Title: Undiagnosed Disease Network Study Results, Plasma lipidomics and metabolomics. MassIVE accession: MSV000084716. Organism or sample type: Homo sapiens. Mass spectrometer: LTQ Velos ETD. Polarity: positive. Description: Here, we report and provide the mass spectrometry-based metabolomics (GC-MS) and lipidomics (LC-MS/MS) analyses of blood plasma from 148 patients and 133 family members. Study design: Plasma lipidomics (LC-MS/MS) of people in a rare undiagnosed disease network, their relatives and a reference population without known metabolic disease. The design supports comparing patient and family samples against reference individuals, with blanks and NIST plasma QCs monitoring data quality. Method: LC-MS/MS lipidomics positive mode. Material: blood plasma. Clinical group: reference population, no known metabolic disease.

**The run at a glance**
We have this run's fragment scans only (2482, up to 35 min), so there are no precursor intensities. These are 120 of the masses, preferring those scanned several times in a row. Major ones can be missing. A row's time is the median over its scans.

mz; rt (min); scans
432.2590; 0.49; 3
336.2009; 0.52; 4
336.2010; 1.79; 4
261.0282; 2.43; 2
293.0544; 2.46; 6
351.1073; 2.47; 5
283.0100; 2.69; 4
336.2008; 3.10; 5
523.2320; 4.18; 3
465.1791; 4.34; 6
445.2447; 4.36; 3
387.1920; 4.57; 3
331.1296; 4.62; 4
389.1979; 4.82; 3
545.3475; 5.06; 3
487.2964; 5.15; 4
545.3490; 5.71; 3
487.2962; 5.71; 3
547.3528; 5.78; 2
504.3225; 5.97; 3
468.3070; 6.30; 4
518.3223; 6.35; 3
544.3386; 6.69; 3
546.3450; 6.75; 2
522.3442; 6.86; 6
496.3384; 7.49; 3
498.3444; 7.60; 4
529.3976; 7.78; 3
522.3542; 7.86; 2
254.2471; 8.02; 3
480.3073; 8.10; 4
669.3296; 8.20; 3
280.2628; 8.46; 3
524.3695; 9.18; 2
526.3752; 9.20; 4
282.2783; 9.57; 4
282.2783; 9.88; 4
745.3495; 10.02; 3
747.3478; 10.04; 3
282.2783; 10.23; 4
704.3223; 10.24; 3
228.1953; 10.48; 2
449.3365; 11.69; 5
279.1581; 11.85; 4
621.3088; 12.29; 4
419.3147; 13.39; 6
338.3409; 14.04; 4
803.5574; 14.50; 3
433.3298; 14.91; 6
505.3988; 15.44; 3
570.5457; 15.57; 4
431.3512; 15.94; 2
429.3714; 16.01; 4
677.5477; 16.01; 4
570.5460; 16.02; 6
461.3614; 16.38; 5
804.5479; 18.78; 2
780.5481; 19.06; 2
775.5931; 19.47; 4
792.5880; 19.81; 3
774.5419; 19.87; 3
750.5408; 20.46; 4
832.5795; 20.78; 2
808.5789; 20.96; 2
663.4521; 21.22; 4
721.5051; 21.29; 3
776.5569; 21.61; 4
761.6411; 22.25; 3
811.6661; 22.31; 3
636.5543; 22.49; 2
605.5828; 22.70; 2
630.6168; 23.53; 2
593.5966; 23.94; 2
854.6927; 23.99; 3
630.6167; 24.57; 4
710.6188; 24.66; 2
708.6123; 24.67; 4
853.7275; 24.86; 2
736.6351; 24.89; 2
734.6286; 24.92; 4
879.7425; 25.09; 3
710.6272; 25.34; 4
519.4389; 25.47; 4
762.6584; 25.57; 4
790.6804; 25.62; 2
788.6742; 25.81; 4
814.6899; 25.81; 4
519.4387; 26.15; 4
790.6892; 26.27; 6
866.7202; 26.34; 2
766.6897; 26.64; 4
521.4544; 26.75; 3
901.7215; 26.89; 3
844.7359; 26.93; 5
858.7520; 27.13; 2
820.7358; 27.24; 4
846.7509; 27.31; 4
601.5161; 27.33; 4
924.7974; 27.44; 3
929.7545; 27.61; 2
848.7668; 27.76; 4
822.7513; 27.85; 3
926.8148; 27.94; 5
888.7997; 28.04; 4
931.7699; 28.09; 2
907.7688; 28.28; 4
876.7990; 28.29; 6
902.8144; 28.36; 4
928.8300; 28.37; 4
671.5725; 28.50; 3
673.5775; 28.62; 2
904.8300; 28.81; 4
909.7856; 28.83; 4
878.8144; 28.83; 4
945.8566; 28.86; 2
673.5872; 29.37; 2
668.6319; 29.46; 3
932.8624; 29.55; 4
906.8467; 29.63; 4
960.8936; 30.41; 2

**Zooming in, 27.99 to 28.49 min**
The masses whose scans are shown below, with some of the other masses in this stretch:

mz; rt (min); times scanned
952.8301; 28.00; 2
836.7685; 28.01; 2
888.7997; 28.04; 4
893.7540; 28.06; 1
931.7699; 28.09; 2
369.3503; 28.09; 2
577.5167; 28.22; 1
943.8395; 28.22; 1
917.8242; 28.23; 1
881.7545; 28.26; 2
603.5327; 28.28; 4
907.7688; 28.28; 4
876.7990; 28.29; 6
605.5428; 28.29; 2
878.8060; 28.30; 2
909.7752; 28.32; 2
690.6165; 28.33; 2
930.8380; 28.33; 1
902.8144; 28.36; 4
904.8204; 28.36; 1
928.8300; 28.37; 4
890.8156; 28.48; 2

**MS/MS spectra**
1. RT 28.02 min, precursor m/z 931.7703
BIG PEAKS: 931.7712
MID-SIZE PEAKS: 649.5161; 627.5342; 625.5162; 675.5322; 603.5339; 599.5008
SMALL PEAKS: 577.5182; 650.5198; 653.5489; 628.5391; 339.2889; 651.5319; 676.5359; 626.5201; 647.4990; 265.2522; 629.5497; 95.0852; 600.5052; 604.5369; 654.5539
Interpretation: Ion C59H104NaO6+, likely [M+Na]+ of C59H104O6; structure open. Estimated probability 0.96. Class: Glycerolipids.
Fragment ions: 95.0852: C7H11+ | 265.2522: C18H33O+ | 339.2889: C21H39O3+ | 577.5182: C37H69O4+ | 603.5339: C39H71O4+ | 627.5342: C41H71O4+ | 629.5497: C41H73O4+ | 647.4990: C41H68NaO4+ | 675.5322: C43H72NaO4+ | 931.7712: precursor

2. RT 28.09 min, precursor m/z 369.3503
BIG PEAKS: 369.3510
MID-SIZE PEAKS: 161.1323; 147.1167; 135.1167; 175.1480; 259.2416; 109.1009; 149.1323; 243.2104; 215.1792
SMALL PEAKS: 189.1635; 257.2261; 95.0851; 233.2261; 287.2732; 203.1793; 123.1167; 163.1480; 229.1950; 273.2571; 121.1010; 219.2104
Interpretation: The ion is C27H45+. Estimated probability 1.00.
Fragment ions: 95.0851: C7H11+ | 109.1009: C8H13+ | 121.1010: C9H13+ | 123.1167: C9H15+ | 135.1167: C10H15+ | 147.1167: C11H15+ | 149.1323: C11H17+ | 161.1323: C12H17+ | 163.1480: C12H19+ | 175.1480: C13H19+ | 189.1635: C14H21+ | 203.1793: C15H23+ | 215.1792: C16H23+ | 219.2104: C16H27+ | 229.1950: C17H25+ | 233.2261: C17H29+ | 243.2104: C18H27+ | 257.2261: C19H29+ | 259.2416: C19H31+ | 273.2571: C20H33+ | 287.2732: C21H35+ | 369.3510: precursor

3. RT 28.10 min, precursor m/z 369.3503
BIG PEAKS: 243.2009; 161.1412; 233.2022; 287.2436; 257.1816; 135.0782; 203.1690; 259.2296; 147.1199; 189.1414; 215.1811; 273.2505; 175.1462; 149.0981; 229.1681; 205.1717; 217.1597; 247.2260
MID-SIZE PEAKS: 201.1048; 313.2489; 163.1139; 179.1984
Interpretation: Unassigned.

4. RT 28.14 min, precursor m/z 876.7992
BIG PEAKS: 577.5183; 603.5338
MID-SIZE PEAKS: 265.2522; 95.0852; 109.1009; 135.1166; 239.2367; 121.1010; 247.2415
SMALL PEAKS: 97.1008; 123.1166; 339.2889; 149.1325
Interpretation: [M+NH4]+ of TG 52:2, C55H102O6 (rule-based lipid annotation).
Fragment ions: 95.0852: C7H11+ | 97.1008: C7H13+ | 109.1009: C8H13+ | 121.1010: C9H13+ | 135.1166: C10H15+ | 239.2367: C16H31O+ | 247.2415: C18H31+ | 265.2522: C18H33O+ | 577.5183: C37H69O4+ | 603.5338: C39H71O4+

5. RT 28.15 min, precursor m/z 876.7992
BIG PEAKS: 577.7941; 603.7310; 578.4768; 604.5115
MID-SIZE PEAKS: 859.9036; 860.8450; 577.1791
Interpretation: Best ion formula, uncertain: C55H106NO6+.

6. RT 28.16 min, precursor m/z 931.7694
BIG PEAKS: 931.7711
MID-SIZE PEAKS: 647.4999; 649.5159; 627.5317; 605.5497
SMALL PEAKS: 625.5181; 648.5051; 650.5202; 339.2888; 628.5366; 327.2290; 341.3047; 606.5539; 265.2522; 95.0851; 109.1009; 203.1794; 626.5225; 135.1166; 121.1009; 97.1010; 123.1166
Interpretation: Ion C59H104NaO6+, likely [M+Na]+ of C59H104O6; structure open. Estimated probability 0.97.
Fragment ions: 95.0851: C7H11+ | 109.1009: C8H13+ | 135.1166: C10H15+ | 203.1794: C15H23+ | 265.2522: C18H33O+ | 327.2290: C20H32NaO2+ | 339.2888: C21H39O3+ | 341.3047: C21H41O3+ | 605.5497: C39H73O4+ | 625.5181: C41H69O4+ | 647.4999: C41H68NaO4+ | 931.7711: precursor

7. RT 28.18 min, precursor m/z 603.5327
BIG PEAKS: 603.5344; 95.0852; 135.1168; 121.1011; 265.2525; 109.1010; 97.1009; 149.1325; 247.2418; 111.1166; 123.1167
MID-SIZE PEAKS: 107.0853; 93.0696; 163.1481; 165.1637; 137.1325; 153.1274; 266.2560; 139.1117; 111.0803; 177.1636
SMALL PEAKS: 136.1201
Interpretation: The ion is C39H71O4+. Estimated probability 1.00. Class: Glycerolipids.
Fragment ions: 93.0696: C7H9+ | 95.0852: C7H11+ | 97.1009: C7H13+ | 107.0853: C8H11+ | 109.1010: C8H13+ | 111.0803: C7H11O+ | 111.1166: C8H15+ | 121.1011: C9H13+ | 123.1167: C9H15+ | 135.1168: C10H15+ | 137.1325: C10H17+ | 139.1117: C9H15O+ | 149.1325: C11H17+ | 153.1274: C10H17O+ | 163.1481: C12H19+ | 165.1637: C12H21+ | 177.1636: C13H21+ | 247.2418: C18H31+ | 265.2525: C18H33O+ | 603.5344: precursor

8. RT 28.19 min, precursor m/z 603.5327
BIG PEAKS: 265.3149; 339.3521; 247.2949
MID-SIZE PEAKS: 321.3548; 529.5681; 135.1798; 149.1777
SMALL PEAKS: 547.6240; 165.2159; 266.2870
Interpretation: The ion is C39H71O4+. A better scan would help confirm this.

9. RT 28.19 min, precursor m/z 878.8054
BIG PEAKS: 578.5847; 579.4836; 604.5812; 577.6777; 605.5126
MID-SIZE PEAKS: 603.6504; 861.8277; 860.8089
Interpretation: Best ion formula, uncertain: C55H106NO6+. The selected precursor is its M+2 isotope peak. Estimated probability 0.64.

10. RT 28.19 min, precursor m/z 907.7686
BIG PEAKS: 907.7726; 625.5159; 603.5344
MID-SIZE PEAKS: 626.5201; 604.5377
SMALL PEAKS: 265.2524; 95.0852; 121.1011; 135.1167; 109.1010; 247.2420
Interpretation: Level 3: C57H104O6 | [M+Na]+ | TG 54:3 or isomer.
Fragment ions: 95.0852: C7H11+ | 109.1010: C8H13+ | 121.1011: C9H13+ | 135.1167: C10H15+ | 247.2420: C18H31+ | 265.2524: C18H33O+ | 603.5344: C39H71O4+ | 907.7726: precursor

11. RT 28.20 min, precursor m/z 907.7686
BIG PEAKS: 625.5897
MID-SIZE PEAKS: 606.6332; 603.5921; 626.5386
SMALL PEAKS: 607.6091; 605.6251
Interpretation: Ion C57H104NaO6+, likely [M+Na]+ of C57H104O6; structure open. A better scan would help confirm this. Estimated probability 0.91.

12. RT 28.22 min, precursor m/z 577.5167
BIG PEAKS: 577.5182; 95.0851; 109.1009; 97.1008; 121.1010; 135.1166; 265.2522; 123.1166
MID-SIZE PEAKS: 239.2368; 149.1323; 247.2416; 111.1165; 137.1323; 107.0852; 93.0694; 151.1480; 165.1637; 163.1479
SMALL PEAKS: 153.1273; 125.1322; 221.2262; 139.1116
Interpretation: The ion is C37H69O4+. Estimated probability 1.00. Class: Glycerolipids.
Fragment ions: 93.0694: C7H9+ | 95.0851: C7H11+ | 97.1008: C7H13+ | 107.0852: C8H11+ | 109.1009: C8H13+ | 111.1165: C8H15+ | 121.1010: C9H13+ | 123.1166: C9H15+ | 125.1322: C9H17+ | 135.1166: C10H15+ | 137.1323: C10H17+ | 139.1116: C9H15O+ | 149.1323: C11H17+ | 151.1480: C11H19+ | 153.1273: C10H17O+ | 163.1479: C12H19+ | 165.1637: C12H21+ | 221.2262: C16H29+ | 239.2368: C16H31O+ | 247.2416: C18H31+ | 265.2522: C18H33O+ | 577.5182: precursor

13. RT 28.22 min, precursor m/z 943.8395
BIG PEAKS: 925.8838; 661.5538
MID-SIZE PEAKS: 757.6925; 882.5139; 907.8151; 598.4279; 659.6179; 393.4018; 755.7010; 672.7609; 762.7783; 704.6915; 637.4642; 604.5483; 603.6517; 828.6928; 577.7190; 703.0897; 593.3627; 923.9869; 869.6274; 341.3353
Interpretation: Best ion formula, uncertain: C59H111N2O6+. Another ion of the same compound would help confirm this.

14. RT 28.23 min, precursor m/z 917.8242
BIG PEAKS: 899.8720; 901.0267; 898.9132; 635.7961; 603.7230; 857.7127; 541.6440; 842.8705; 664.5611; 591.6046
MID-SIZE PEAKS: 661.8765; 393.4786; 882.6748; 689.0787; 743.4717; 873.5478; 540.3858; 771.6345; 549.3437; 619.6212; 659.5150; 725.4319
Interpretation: Best ion formula, uncertain: C57H109N2O6+. Another ion of the same compound would help confirm this.

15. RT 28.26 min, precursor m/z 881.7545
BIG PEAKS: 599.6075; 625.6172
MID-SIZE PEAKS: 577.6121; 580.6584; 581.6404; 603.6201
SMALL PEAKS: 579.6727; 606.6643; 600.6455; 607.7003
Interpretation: Elutes with scan 4, and together they fit one molecule, C55H102O6, as [M+NH4]+ there and [M+Na]+ here. That would make the ion C55H102NaO6+.
Fragment ions: 599.6075: C40H80NaO+

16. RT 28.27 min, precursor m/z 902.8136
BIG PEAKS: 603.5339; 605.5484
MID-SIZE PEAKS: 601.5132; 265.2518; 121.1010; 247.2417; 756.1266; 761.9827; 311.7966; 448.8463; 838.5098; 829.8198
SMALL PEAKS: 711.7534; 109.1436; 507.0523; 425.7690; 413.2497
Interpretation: Comes out with scan 10, and together they fit one molecule, C57H104O6, as [M+Na]+ there and [M+NH4]+ here. triacylglycerol; TG 54:3; C57H104O6; [M+NH4]+. Only the total of carbons and double bonds is known.
Fragment ions: 121.1010: C9H13+ | 247.2417: C18H31+ | 265.2518: C18H33O+ | 603.5339: C39H71O4+ | 605.5484: C39H73O4+

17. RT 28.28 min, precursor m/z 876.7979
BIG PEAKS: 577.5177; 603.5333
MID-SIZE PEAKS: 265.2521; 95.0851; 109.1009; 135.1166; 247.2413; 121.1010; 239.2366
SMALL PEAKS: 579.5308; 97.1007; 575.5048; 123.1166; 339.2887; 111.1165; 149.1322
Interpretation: Lipid: TG 52:2 (C55H102O6, [M+NH4]+).
Fragment ions: 95.0851: C7H11+ | 97.1007: C7H13+ | 109.1009: C8H13+ | 121.1010: C9H13+ | 123.1166: C9H15+ | 135.1166: C10H15+ | 239.2366: C16H31O+ | 247.2413: C18H31+ | 265.2521: C18H33O+ | 577.5177: C37H69O4+ | 603.5333: C39H71O4+

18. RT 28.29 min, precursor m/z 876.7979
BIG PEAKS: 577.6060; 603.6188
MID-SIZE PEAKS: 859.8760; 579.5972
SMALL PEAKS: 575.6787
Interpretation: The ion is C55H106NO6+. A better scan would help confirm this.

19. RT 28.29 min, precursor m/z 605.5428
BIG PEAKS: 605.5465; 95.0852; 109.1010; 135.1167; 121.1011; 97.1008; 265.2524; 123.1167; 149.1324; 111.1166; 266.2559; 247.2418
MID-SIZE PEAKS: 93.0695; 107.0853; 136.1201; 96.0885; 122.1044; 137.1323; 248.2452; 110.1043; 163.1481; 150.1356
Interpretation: Small ions: 163.1481 C12H19+, 149.1324 C11H17+, 137.1323 C10H17+, 135.1167 C10H15+, 123.1167 C9H15+, 121.1011 C9H13+, 111.1166 C8H15+, 109.1010 C8H13+, 107.0853 C8H11+, 97.1008 C7H13+, 95.0852 C7H11+, 93.0695 C7H9+.

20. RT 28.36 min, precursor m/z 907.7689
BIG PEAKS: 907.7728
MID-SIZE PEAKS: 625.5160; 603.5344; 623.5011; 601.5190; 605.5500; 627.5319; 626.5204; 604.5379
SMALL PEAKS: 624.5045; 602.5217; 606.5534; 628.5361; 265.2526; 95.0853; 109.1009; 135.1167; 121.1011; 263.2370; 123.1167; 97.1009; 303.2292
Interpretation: Elutes with scan 16, and together they fit one molecule, C57H104O6, as [M+NH4]+ there and [M+Na]+ here. So this ion is probably C57H104NaO6+.
Fragment ions: 95.0853: C7H11+ | 109.1009: C8H13+ | 121.1011: C9H13+ | 135.1167: C10H15+ | 263.2370: C18H31O+ | 265.2526: C18H33O+ | 601.5190: C39H69O4+ | 603.5344: C39H71O4+ | 605.5500: C39H73O4+ | 623.5011: C39H68NaO4+ | 907.7728: precursor

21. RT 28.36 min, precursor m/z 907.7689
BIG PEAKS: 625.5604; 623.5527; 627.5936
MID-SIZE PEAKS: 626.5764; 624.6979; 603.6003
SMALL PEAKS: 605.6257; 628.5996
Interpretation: Comes out with scan 16, and the two masses fit one molecule, C57H104O6, as [M+NH4]+ there and [M+Na]+ here. So this ion is probably C57H104NaO6+.

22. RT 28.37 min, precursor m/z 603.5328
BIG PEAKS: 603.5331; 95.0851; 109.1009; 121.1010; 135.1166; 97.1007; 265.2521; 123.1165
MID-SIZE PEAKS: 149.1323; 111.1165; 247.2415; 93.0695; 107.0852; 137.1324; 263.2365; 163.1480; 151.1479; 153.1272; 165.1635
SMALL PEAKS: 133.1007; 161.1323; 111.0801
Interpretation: The ion is C39H71O4+. Estimated probability 1.00.
Fragment ions: 93.0695: C7H9+ | 95.0851: C7H11+ | 97.1007: C7H13+ | 107.0852: C8H11+ | 109.1009: C8H13+ | 111.0801: C7H11O+ | 111.1165: C8H15+ | 121.1010: C9H13+ | 123.1165: C9H15+ | 133.1007: C10H13+ | 135.1166: C10H15+ | 137.1324: C10H17+ | 149.1323: C11H17+ | 151.1479: C11H19+ | 153.1272: C10H17O+ | 161.1323: C12H17+ | 163.1480: C12H19+ | 165.1635: C12H21+ | 247.2415: C18H31+ | 263.2365: C18H31O+ | 265.2521: C18H33O+ | 603.5331: precursor

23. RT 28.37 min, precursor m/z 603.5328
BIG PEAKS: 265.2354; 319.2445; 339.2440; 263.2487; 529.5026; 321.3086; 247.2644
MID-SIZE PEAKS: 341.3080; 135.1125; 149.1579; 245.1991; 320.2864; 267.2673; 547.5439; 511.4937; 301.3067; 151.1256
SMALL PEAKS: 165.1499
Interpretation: Best ion formula, uncertain: C39H71O4+.

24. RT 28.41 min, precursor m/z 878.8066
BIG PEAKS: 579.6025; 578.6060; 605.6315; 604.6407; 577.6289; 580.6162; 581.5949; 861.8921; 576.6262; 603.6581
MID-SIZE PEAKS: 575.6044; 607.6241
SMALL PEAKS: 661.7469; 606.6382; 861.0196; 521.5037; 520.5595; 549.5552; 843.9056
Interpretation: Best ion formula, uncertain: C55H106NO6+. The selected precursor is its M+2 isotope peak.

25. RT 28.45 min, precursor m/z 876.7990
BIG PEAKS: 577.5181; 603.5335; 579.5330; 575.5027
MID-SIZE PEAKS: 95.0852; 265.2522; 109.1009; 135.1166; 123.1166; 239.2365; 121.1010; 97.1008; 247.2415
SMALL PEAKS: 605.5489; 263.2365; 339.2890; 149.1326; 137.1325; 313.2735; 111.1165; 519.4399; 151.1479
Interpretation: Level 3: TG 52:2 | C55H102O6 | [M+NH4]+.
Fragment ions: 95.0852: C7H11+ | 97.1008: C7H13+ | 109.1009: C8H13+ | 111.1165: C8H15+ | 121.1010: C9H13+ | 123.1166: C9H15+ | 135.1166: C10H15+ | 137.1325: C10H17+ | 149.1326: C11H17+ | 239.2365: C16H31O+ | 247.2415: C18H31+ | 263.2365: C18H31O+ | 265.2522: C18H33O+ | 313.2735: C19H37O3+ | 339.2890: C21H39O3+ | 575.5027: C37H67O4+ | 577.5181: C37H69O4+ | 579.5330: C37H71O4+ | 603.5335: C39H71O4+ | 605.5489: C39H73O4+

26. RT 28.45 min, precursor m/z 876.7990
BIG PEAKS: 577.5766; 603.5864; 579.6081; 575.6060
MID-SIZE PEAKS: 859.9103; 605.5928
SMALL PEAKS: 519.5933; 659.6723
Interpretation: Best ion formula, uncertain: C55H106NO6+. Estimated probability 0.74.
Fragment ions: 579.6081: C39H79O2+

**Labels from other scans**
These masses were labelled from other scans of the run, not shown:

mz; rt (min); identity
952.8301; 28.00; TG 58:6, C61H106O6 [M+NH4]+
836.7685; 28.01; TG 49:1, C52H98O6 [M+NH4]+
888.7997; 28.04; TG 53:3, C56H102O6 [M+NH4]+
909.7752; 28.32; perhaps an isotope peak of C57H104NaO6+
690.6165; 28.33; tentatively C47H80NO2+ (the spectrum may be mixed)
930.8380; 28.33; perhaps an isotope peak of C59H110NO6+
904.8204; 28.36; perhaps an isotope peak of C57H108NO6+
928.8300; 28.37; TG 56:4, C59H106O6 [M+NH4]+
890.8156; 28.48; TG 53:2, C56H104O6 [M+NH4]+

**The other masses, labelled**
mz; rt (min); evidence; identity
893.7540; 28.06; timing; probably [M+Na]+ of the molecule that gives 888.7997 (TG 53:3)
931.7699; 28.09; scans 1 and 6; probably C59H104O6 [M+Na]+
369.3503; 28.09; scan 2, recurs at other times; C27H45+ (perhaps background, or a peak's tail)
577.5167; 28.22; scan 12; C37H69O4+
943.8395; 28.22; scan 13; tentatively C59H111N2O6+
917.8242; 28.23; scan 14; tentatively C57H109N2O6+
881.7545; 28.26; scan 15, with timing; probably [M+Na]+ of the molecule that gives 876.7990 (TG 52:2)
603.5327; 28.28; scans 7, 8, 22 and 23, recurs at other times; C39H71O4+ (perhaps background, or a peak's tail)
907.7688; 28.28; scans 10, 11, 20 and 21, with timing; probably [M+Na]+ of the molecule that gives 902.8144 (TG 54:3)
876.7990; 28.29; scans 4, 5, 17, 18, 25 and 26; TG 52:2, C55H102O6 [M+NH4]+
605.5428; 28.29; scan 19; unknown
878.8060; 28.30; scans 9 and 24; perhaps an isotope peak of C55H106NO6+
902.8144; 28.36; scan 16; TG 54:3, C57H104O6 [M+NH4]+

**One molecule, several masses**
- At 28.04 min, 2 masses probably come from one molecule, TG 53:3 (C56H102O6): 888.7997 [M+NH4]+ and 893.7540 [M+Na]+.
- At 28.29 min, 2 masses probably come from one molecule, TG 52:2 (C55H102O6): 876.7990 [M+NH4]+ and 881.7545 [M+Na]+.
- At 28.36 min, 2 masses probably come from one molecule, TG 54:3 (C57H104O6): 902.8144 [M+NH4]+ and 907.7688 [M+Na]+.